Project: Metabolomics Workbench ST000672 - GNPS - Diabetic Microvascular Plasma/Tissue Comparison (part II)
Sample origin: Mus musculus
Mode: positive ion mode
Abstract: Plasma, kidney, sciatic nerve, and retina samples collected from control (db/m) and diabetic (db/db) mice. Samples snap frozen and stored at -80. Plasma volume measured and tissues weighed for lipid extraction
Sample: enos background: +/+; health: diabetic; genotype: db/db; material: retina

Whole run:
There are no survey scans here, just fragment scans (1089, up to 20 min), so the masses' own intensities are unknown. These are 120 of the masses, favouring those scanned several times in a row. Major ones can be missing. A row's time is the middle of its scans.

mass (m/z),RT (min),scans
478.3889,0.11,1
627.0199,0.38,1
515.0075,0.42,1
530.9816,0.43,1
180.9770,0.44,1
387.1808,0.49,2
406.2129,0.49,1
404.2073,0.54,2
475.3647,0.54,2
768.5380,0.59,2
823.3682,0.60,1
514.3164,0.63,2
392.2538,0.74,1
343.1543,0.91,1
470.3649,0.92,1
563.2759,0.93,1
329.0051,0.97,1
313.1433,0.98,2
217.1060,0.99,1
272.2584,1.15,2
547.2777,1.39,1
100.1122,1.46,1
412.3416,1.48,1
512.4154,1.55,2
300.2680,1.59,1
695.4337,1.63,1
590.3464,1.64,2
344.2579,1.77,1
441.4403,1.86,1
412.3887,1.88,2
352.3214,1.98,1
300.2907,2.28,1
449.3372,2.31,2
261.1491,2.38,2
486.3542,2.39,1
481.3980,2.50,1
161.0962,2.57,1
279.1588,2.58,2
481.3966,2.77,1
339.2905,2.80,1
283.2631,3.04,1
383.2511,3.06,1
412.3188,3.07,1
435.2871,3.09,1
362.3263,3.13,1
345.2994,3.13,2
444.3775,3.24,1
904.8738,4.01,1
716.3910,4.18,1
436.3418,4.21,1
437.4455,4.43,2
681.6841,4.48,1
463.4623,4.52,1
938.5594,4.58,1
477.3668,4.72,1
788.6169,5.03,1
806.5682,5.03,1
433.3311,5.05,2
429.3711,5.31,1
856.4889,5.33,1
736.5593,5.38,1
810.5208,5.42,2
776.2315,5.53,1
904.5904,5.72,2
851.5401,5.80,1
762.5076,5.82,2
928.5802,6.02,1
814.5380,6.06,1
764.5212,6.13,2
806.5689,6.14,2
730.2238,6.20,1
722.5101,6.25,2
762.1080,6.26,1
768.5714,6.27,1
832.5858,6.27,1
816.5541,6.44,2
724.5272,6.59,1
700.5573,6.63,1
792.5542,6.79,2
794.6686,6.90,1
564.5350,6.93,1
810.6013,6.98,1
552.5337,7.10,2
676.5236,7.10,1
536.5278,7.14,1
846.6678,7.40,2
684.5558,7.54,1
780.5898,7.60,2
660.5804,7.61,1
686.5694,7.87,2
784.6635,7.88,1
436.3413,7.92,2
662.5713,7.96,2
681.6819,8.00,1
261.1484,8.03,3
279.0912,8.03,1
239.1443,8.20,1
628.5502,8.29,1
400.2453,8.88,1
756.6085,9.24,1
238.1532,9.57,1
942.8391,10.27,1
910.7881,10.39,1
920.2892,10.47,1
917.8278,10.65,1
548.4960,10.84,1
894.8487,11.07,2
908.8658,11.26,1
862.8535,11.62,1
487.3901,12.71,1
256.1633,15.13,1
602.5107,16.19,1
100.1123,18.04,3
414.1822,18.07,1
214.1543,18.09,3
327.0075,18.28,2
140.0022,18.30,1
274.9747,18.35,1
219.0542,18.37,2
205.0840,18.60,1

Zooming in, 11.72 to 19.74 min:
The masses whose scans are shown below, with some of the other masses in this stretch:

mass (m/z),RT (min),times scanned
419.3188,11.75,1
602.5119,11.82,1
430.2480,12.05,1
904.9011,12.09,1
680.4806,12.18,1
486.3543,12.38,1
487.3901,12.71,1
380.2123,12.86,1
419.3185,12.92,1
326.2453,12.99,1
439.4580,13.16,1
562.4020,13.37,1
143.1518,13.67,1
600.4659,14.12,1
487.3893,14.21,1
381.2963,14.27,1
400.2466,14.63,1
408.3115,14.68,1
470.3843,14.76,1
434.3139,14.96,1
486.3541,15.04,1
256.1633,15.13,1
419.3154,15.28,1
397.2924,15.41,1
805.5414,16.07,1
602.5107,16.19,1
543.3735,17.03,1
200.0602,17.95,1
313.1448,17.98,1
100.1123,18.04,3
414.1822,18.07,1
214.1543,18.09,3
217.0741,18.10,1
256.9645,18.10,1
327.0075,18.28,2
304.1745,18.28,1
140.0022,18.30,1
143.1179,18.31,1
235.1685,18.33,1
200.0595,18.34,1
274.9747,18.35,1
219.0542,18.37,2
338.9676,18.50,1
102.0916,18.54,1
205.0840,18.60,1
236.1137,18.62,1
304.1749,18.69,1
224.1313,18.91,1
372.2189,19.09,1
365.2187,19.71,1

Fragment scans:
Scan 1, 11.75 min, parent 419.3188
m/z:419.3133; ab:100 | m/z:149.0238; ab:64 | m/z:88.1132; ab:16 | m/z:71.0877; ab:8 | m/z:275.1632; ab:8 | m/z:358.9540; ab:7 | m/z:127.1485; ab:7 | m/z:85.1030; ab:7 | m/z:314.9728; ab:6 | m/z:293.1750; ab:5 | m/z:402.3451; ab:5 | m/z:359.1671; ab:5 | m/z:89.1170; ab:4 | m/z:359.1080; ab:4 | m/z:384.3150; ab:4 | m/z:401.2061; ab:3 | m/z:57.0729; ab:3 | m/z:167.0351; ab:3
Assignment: Small ions: 127.1485 C9H19+, 88.1132 C5H14N+. No formula scored well. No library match.

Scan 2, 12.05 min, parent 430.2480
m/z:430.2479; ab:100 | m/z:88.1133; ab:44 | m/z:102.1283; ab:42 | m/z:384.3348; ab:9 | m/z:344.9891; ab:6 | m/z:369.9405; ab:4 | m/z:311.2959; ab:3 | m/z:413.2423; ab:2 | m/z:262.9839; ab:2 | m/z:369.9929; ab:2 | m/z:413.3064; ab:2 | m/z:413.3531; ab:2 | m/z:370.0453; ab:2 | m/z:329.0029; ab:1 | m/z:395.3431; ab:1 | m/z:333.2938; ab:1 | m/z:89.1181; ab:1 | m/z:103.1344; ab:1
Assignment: Small ions: 102.1283 C6H16N+, 88.1133 C5H14N+. No formula scored well. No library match.

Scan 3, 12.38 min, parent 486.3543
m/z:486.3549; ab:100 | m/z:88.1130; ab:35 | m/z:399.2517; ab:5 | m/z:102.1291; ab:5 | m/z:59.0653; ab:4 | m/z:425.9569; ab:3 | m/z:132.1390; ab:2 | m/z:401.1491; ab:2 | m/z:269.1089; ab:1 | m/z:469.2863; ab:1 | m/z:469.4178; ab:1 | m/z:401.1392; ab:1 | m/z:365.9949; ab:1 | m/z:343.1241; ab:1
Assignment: Small ions: 132.1390 C7H18NO+, 88.1130 C5H14N+. No formula scored well. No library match.

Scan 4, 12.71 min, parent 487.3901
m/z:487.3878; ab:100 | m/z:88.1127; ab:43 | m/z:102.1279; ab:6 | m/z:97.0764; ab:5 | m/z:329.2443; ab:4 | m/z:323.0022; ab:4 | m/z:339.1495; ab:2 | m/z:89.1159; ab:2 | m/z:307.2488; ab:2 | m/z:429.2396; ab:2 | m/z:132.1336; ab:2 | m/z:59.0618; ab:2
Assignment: Small ions: 102.1279 C6H16N+, 97.0764 C5H9N2+, 88.1127 C5H14N+. No formula scored well. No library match.

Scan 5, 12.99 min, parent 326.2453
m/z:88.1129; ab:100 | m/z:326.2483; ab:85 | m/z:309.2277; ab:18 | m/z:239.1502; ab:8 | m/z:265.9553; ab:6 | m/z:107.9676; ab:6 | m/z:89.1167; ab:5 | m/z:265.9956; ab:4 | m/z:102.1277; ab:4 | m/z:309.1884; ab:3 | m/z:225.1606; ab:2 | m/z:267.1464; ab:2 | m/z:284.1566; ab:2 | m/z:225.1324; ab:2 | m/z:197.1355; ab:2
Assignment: Small ions: 88.1129 C5H14N+. Candidate ion formulas, none certain: C15H37NO4P+ 0.14; C22H32NO+ 0.11. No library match.

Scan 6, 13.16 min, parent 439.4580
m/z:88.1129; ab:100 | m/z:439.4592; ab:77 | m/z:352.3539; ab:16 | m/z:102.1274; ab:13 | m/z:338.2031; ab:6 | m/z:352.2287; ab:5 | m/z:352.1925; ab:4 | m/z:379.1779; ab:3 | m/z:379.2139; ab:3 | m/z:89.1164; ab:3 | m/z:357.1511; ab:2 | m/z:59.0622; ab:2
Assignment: Small ions: 102.1274 C6H16N+, 88.1129 C5H14N+. No formula scored well. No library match.

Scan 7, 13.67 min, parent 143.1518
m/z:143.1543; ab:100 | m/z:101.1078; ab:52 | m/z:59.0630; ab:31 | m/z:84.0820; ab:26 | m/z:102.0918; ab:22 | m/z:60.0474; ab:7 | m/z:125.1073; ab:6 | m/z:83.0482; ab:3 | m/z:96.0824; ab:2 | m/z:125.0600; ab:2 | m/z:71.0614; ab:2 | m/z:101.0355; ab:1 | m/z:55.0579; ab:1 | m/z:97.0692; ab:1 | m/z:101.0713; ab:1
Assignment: C8H19N2+; most likely C8H18N2 as [M+H]+. No structure assigned.

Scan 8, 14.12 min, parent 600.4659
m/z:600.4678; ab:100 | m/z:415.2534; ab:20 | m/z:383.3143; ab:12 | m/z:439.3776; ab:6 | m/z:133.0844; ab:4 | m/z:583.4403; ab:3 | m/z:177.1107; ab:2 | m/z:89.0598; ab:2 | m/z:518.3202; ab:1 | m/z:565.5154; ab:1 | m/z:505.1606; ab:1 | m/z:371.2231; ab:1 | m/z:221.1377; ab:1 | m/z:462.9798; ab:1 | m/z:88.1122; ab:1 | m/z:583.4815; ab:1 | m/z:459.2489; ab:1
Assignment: Likely Polidocanol, CCCCCCCCCCCCOCCOCCOCCOCCOCCOCCOCCOCCOCCO or a close isomer (C30H62O10, [M+NH4]+). Likely class: Organooxygen compounds.
Chance of each structure for C30H62O10 [M+NH4]+:
Polidocanol, CCCCCCCCCCCCOCCOCCOCCOCCOCCOCCOCCOCCOCCO 31%
CCCCCCCCCCC(C)OCCOCCOCCOCCOCCOCCOCCOCCOCCO (in silico) 4%
none of these 65%
Peak assignments:
m/z 89.0598 C4H9O2+
m/z 221.1377 C10H21O5+
m/z 415.2534 C18H39O10+
m/z 439.3776 C27H51O4+
m/z 583.4403 C30H63O10+ loss of NH3
m/z 600.4678 C30H66NO10+ precursor

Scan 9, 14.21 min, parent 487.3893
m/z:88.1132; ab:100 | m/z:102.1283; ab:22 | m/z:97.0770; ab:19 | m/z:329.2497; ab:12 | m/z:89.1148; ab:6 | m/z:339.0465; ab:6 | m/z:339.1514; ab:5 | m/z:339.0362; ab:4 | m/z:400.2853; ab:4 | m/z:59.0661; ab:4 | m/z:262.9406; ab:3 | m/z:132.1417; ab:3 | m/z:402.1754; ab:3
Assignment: Candidate ion formulas, none certain: C30H51N2O3+ 0.68. The first would be C30H50N2O3 as [M+H]+. Under C30H51N2O3+: fragments: 400.2853 C25H38NO3+, 329.2497 C22H33O2+, 102.1283 C6H16N+, 97.0770 C5H9N2+, 88.1132 C5H14N+. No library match.

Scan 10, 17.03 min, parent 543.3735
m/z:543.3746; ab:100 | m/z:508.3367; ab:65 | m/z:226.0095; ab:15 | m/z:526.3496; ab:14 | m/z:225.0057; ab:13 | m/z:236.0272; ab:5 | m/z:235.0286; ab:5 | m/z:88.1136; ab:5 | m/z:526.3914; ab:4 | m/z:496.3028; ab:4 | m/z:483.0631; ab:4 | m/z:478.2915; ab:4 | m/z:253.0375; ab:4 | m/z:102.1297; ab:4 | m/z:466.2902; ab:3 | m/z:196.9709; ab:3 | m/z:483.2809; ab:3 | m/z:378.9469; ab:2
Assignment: Mass differences fit NH3 to 526.3496, H2O + NH3 to 508.3367. Candidate ion formulas, none certain: C27H51N4O7+ 0.24. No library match.

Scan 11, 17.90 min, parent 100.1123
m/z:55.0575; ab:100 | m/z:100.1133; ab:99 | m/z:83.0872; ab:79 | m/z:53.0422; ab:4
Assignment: Ion formula C6H14N+; adduct and structure open.

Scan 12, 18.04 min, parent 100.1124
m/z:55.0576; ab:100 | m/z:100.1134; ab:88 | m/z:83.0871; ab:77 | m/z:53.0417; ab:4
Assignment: Ion formula C6H14N+; adduct and structure open.

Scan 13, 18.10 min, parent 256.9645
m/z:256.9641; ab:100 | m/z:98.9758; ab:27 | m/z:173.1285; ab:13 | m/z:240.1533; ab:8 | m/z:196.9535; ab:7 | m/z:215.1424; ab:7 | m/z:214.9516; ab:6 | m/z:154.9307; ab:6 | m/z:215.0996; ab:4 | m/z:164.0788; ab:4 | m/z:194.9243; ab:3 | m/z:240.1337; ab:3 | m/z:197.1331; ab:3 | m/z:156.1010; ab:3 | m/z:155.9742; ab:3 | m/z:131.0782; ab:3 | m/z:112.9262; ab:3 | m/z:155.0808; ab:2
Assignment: Likely inorganic or metal-containing ion. This scan alone may not settle the call.

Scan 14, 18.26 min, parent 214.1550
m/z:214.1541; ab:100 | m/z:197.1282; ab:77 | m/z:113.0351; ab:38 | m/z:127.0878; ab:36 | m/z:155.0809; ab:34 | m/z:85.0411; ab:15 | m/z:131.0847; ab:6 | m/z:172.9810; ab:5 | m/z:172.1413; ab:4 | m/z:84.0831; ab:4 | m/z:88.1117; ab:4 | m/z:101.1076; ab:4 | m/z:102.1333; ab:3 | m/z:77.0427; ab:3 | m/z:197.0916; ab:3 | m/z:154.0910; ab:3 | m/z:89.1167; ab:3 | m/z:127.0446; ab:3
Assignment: Best ion formula, uncertain: C10H20N3O2+.
Peak assignments:
m/z 88.1117 C5H14N+
m/z 101.1076 C5H13N2+
m/z 113.0351 C4H5N2O2+
m/z 127.0878 C6H11N2O+ loss of C4H9NO
m/z 155.0809 C7H11N2O2+ loss of C3H9N
m/z 197.1282 C10H17N2O2+ loss of NH3
m/z 214.1541 C10H20N3O2+ precursor

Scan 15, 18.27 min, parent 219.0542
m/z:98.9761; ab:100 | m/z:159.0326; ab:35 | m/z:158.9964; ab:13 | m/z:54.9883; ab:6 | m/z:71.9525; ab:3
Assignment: Likely metal adduct ion.

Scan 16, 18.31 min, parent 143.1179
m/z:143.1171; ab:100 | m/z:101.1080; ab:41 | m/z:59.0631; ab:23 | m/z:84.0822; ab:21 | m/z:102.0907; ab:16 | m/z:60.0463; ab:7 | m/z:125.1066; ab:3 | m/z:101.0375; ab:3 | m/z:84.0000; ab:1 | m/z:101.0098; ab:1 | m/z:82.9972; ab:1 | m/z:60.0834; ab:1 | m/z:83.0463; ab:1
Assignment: Ion formula C7H15N2O+; adduct and structure open.
Peak assignments:
m/z 101.1080 C5H13N2+ loss of C2H2O
m/z 102.0907 C5H12NO+ loss of C2H3N
m/z 125.1066 C7H13N2+ loss of H2O
m/z 143.1171 C7H15N2O+ precursor

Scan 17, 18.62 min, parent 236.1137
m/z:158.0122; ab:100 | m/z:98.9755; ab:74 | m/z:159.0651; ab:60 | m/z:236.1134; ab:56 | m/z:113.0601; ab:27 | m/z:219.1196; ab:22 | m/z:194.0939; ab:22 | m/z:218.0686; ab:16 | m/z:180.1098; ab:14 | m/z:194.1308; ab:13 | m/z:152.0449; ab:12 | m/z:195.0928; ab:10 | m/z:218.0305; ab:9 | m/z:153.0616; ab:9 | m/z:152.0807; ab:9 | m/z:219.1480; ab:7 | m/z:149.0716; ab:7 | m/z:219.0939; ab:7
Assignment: Best ion formula, uncertain: C9H18NO6+. This spectrum alone may not be enough to confirm it.

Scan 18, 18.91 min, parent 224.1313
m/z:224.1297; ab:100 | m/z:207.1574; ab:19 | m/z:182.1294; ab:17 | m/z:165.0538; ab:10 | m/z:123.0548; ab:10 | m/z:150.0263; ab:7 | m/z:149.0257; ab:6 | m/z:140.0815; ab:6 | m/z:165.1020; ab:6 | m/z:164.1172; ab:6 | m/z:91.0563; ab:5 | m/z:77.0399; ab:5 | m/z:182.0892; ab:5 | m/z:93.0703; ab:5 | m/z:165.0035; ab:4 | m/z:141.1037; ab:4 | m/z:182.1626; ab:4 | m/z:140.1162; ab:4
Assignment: No formula scored well. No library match.

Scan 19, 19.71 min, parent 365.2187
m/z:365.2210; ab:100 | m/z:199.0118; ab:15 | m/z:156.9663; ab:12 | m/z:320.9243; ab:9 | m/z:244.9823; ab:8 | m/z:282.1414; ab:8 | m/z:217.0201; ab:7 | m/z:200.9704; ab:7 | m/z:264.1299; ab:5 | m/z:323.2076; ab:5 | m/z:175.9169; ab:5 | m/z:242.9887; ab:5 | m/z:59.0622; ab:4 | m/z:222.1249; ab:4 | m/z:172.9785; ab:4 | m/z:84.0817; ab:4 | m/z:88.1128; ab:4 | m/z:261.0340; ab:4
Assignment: Mass differences fit C2H2O to 323.2076. Small ions: 88.1128 C5H14N+, 84.0817 C5H10N+. Commonly read as 84.0817 (lysine or pipecolate immonium), though other structures fit. No formula scored well. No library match.

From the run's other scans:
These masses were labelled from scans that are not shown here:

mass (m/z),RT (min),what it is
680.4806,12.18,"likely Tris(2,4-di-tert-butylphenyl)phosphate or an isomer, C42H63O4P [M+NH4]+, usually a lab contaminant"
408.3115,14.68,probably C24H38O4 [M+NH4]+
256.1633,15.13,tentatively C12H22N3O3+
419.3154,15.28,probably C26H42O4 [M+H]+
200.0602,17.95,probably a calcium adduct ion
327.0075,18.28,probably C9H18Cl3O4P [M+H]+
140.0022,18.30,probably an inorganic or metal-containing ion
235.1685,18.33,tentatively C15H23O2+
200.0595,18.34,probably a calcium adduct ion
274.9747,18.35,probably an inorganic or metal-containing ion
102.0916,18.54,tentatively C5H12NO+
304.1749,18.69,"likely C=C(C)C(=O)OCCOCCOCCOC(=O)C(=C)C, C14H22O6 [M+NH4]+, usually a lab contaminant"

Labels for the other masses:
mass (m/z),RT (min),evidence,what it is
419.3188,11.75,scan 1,unassigned
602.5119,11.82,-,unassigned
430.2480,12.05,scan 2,unassigned
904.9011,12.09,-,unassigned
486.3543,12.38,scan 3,unassigned
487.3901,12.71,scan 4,unassigned
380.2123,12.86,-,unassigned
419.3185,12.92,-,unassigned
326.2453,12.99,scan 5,unassigned
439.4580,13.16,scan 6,unassigned
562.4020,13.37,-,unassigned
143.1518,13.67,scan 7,probably C8H18N2 [M+H]+
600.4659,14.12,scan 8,"likely Polidocanol or an isomer, C30H62O10 [M+NH4]+, usually a lab contaminant"
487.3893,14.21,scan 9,unassigned
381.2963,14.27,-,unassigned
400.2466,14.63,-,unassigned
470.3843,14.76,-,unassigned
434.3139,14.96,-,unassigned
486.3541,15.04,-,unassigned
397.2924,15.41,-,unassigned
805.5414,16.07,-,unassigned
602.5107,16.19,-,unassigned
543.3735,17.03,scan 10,unassigned
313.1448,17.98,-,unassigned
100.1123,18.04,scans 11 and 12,probably C6H14N+
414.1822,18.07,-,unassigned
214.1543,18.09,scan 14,tentatively C10H20N3O2+
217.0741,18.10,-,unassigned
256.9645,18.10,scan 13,probably an inorganic or metal-containing ion
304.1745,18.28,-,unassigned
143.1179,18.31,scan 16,C7H15N2O+
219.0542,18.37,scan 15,probably a metal adduct ion
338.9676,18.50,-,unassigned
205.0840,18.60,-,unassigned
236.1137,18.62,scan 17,tentatively C9H18NO6+
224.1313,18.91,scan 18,unassigned
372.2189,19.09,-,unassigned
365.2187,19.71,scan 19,unassigned